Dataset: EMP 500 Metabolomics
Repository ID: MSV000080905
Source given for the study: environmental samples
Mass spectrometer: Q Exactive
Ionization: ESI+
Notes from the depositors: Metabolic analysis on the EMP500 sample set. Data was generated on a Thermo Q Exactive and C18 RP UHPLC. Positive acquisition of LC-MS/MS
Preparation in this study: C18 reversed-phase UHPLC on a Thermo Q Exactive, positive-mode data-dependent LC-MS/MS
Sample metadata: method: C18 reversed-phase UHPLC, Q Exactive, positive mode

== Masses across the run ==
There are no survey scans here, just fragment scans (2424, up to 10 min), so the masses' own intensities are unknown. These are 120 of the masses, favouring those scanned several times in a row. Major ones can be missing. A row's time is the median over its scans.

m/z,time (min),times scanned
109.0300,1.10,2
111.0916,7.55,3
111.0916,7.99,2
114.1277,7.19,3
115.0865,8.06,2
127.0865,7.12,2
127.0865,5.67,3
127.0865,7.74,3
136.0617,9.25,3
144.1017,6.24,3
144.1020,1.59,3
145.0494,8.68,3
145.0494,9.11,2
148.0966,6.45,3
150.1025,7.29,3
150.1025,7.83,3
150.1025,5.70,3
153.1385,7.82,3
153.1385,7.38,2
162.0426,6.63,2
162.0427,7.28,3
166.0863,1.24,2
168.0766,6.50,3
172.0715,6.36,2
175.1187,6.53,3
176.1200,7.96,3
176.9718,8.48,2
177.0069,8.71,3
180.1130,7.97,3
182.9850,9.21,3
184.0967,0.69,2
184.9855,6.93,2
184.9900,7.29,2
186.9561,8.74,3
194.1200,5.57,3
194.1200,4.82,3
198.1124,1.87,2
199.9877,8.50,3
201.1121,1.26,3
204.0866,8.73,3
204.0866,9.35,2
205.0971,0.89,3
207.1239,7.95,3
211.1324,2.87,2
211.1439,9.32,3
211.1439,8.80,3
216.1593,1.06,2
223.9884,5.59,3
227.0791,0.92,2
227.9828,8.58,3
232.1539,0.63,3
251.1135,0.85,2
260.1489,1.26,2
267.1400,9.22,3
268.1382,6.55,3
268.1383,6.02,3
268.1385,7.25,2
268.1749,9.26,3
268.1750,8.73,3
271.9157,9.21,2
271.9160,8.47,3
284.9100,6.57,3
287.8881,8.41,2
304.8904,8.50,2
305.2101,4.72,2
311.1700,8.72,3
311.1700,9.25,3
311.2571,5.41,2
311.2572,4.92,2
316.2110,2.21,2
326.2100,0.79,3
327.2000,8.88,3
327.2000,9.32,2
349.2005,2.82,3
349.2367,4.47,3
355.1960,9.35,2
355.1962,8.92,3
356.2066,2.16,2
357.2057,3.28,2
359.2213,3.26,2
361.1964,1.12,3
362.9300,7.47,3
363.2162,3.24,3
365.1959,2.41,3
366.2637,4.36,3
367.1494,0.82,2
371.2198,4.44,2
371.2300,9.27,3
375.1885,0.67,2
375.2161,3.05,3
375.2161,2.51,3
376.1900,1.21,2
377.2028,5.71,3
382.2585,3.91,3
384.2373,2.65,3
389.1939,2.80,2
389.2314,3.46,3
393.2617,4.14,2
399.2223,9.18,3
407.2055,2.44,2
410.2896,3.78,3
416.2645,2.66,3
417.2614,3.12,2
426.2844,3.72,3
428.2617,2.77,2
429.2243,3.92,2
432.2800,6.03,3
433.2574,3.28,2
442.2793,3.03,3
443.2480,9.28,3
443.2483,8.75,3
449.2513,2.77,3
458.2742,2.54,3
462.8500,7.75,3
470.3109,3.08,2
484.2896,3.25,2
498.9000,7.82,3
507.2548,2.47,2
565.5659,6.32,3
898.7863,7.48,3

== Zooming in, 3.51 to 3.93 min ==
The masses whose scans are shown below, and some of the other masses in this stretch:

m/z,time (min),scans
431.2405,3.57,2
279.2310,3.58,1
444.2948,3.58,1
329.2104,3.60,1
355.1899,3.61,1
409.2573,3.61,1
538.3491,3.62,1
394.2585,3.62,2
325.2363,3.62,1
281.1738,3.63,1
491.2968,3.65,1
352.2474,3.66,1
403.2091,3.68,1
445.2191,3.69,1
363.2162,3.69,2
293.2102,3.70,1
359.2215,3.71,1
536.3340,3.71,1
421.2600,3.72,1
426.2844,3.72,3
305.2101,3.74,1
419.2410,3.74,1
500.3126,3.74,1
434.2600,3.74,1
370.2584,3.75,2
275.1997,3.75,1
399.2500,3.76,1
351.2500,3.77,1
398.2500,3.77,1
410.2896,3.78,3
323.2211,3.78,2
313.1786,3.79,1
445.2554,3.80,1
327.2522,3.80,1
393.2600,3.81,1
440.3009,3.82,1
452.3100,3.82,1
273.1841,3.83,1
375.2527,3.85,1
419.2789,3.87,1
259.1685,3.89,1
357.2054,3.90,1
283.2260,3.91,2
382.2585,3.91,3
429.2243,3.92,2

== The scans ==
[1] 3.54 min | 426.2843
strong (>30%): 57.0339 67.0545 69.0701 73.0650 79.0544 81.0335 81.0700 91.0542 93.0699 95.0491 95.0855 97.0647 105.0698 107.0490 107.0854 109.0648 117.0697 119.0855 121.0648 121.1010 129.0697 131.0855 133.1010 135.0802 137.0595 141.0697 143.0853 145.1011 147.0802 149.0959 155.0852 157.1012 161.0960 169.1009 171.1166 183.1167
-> Ion formula C23H40NO6+; adduct and structure open. Estimated probability 1.00.

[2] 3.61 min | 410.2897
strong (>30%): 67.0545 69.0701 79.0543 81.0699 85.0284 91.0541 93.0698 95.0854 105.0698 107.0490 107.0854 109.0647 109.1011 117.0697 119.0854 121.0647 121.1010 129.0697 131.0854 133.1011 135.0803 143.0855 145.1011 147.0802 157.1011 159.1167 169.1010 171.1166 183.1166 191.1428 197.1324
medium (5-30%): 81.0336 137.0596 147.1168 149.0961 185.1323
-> Peaks explained: 93.0698 C7H9+, 81.0699 C6H9+. Ion C23H40NO5+, likely [M+NH4]+ of C23H36O5; structure open. Estimated probability 0.93.

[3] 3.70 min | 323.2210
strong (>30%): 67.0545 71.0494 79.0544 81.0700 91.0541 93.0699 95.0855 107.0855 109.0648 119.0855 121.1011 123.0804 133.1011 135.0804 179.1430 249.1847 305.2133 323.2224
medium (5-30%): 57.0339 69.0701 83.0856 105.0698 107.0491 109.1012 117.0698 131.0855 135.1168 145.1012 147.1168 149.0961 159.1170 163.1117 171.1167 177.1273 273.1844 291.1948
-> Ion formula C19H31O4+; adduct and structure open. Estimated probability 1.00.

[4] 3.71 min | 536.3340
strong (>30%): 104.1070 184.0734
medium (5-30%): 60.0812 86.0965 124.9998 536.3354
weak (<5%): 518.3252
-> Fragments: 184.0734 C5H15NO4P+, 124.9998 C2H6O4P+, 104.1070 C5H14NO+, 86.0965 C5H12N+. A weak lead: LPC 18:2;O, C26H50NO8P, [M+H]+. Estimated probability 0.95.

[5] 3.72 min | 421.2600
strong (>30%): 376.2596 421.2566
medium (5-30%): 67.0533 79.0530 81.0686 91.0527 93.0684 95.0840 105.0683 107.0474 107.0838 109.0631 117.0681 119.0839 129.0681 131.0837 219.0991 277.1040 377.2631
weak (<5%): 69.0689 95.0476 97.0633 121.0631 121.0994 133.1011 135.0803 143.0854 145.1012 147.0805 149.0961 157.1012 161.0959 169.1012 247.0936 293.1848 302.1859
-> Low-mass fragments fit 169.1012 C13H13+, 149.0961 C10H13O+, 145.1012 C11H13+, 143.0854 C11H11+, 133.1011 C10H13+.

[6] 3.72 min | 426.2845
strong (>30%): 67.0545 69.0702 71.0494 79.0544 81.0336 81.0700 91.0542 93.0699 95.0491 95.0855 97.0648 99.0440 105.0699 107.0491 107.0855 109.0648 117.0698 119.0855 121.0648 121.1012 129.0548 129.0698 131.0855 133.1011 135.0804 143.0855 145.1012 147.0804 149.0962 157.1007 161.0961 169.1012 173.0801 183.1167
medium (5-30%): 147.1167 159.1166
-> Ion C23H40NO6+, likely [M+NH4]+ of C23H36O6; structure open. Estimated probability 0.98.
Possible structures for C23H36O6 [M+NH4]+ (probability):
- CCC=CCC=CCC(O)C1CC(O)C(C=CC(O)CC=CCCC(=O)OC)O1: 0.10
- not listed: 0.90

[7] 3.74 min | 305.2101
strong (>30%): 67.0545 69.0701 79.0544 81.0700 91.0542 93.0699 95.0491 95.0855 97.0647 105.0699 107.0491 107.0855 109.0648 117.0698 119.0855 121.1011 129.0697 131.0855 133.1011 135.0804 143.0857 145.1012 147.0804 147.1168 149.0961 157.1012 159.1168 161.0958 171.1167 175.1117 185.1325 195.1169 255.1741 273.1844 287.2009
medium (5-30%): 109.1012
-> Fragments: 273.1844 C18H25O2+, 131.0855 C10H11+, 105.0699 C8H9+, 93.0699 C7H9+. Best formula C19H28O3 as [M+H]+; not identified further.

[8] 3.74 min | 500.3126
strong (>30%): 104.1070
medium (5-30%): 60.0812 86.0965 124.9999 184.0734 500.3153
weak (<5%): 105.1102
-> Assigned product ions: 184.0734 C5H15NO4P+, 124.9999 C2H6O4P+, 104.1070 C5H14NO+, 86.0965 C5H12N+, 60.0812 C3H10N+. Ion formula C26H47NO6P+; adduct and structure open. Estimated probability 0.97. Likely class: Glycerophospholipids.

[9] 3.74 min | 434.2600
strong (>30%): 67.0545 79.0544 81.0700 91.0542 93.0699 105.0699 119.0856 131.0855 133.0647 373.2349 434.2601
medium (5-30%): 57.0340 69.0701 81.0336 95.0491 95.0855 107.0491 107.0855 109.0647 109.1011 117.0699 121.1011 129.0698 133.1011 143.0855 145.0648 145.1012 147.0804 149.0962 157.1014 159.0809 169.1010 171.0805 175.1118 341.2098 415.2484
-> Tentative composition C21H37N3NaO5+. Another ion of the same compound would help confirm this. Estimated probability 0.52.

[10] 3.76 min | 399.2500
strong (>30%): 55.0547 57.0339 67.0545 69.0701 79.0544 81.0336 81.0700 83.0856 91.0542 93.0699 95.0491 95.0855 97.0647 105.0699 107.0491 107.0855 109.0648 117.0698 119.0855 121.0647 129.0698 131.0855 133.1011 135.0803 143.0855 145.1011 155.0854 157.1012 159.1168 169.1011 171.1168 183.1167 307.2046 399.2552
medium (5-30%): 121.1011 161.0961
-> Assigned ions: 109.0648 C7H9O+, 83.0856 C6H11+. Tentative composition C23H36NaO4+. Estimated probability 0.53.

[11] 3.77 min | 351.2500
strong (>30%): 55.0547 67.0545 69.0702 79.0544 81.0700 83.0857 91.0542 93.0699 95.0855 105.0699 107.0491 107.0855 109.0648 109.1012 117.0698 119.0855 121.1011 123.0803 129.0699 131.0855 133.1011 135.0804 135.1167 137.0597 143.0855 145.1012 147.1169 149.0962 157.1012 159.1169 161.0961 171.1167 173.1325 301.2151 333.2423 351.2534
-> Assigned ions: 95.0855 C7H11+, 93.0699 C7H9+, 81.0700 C6H9+. Tentative composition C21H35O4+. Estimated probability 0.74.

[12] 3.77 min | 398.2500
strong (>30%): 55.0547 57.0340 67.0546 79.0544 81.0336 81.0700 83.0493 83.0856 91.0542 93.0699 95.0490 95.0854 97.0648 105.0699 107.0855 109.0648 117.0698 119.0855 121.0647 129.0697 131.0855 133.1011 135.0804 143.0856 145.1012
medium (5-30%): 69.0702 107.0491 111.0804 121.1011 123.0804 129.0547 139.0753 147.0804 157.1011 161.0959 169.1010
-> Ranked ion formulas (unconfirmed): C25H36NOS+, score 0.17. Low-mass fragments fit 109.0648 C7H9O+, 93.0699 C7H9+, 91.0542 C7H7+, 81.0700 C6H9+, 79.0544 C6H7+. Possible markers: 91.0542 (benzyl or tropylium).

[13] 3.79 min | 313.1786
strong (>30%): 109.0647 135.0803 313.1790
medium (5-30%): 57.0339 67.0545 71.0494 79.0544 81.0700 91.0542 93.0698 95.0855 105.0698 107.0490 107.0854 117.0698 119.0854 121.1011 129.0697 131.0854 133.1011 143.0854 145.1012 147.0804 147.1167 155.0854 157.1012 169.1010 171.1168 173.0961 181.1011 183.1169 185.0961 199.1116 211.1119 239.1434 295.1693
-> Tentative composition C18H26NaO3+. Another ion of the same compound would help confirm this. Estimated probability 0.78.

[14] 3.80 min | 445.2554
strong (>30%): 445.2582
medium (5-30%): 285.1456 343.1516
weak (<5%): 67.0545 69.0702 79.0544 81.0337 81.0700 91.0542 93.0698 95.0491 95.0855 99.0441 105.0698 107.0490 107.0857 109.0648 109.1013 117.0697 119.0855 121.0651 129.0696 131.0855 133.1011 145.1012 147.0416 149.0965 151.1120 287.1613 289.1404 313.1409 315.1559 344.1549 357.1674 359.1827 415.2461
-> Fragments: 343.1516 C18H24NaO5+, 315.1559 C17H24NaO4+, 285.1456 C16H22NaO3+. Tentative composition C24H38NaO6+. Estimated probability 0.55.

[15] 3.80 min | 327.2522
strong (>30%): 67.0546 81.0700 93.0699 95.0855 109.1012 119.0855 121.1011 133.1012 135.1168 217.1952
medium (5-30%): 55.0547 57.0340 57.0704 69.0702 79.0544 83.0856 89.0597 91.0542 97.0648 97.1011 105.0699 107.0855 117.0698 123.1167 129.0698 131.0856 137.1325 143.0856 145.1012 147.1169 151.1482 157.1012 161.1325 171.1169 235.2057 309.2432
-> Fragment formulas: 95.0855 C7H11+, 81.0700 C6H9+, 67.0546 C5H7+. A weak lead: MG 16:2, C19H34O4, [M+H]+. Estimated probability 0.67.

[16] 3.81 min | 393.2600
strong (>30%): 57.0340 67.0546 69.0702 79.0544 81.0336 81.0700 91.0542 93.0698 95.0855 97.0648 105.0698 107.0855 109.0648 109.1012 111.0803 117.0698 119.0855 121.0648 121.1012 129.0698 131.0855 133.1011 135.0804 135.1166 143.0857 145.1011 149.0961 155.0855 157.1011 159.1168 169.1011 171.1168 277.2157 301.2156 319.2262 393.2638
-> Fragment formulas: 131.0855 C10H11+, 119.0855 C9H11+, 117.0698 C9H9+, 93.0698 C7H9+, 91.0542 C7H7+, 81.0700 C6H9+. Ion C23H37O5+, likely [M+H]+ of C23H36O5; structure open. Estimated probability 0.80.

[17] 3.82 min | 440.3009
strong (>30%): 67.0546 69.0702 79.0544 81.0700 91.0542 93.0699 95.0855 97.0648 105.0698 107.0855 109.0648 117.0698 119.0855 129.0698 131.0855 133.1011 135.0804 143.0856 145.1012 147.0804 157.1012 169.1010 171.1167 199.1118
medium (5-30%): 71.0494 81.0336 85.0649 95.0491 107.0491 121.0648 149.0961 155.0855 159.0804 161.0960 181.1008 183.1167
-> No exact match. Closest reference: Limaprost, CCCCC(C)CC(O)C=CC1C(O)CC(=O)C1CCCCC=CC(=O)O ([M+NH4]+ 398.2901), shifted by +42.0106 (+C2H2O). Likely C24H38O6, observed as [M+NH4]+. The formula is firmer than the structure.

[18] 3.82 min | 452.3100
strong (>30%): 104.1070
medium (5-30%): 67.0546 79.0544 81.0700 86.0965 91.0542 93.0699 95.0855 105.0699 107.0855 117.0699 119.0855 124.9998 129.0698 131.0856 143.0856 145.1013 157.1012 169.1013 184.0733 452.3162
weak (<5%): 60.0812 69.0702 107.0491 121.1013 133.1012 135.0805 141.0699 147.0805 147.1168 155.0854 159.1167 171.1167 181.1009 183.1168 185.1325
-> Assigned ions: 184.0733 C5H15NO4P+, 104.1070 C5H14NO+. Ion C22H47NO6P+, likely [M+H]+ of C22H46NO6P; structure open. Estimated probability 0.75.

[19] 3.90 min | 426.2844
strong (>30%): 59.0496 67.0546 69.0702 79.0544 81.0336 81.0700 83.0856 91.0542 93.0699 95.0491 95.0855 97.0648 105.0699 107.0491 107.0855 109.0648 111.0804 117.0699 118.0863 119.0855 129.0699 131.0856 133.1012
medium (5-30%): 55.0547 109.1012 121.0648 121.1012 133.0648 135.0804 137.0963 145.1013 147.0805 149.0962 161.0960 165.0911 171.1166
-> Ion formula C23H40NO6+; adduct and structure open. Estimated probability 1.00.

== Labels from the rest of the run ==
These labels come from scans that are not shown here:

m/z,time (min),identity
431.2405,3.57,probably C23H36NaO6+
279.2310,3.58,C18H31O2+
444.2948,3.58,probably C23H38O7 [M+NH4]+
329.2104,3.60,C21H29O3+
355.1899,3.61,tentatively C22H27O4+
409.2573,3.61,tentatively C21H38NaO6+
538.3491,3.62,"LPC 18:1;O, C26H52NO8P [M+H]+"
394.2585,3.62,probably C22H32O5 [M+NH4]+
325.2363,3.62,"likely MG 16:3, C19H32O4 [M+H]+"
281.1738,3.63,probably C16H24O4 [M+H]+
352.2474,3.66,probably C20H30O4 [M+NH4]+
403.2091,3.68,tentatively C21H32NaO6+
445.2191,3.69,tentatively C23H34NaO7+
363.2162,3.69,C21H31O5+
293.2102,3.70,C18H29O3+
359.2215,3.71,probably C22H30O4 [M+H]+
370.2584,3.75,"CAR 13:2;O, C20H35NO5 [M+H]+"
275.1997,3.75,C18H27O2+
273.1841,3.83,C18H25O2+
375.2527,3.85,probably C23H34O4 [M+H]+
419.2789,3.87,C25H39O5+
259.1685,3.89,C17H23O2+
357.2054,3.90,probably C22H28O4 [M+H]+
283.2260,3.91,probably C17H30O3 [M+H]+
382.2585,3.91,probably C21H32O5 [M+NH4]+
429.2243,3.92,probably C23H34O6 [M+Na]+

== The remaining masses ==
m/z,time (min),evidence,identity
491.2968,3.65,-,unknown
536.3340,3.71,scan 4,"tentatively LPC 18:2;O, C26H50NO8P [M+H]+"
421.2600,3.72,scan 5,unknown
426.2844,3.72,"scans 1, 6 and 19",probably C23H36O6 [M+NH4]+
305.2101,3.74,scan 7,probably C19H28O3 [M+H]+
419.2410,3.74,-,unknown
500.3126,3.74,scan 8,C26H47NO6P+
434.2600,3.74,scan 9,tentatively C21H37N3NaO5+
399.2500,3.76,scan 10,tentatively C23H36NaO4+
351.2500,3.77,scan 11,tentatively C21H35O4+
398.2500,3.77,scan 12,unknown
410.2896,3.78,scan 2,probably C23H36O5 [M+NH4]+
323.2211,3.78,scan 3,C19H31O4+
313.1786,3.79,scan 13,tentatively C18H26NaO3+
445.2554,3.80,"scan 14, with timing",probably [M+Na]+ of the molecule that gives 440.3009 (C24H38O6)
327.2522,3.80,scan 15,"tentatively MG 16:2, C19H34O4 [M+H]+"
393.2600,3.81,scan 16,probably C23H36O5 [M+H]+
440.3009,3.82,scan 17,probably C24H38O6 [M+NH4]+
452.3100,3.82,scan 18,probably C22H46NO6P [M+H]+

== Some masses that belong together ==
- At 3.82 min, 2 masses probably come from one molecule, C24H38O6: 440.3009 [M+NH4]+ and 445.2554 [M+Na]+.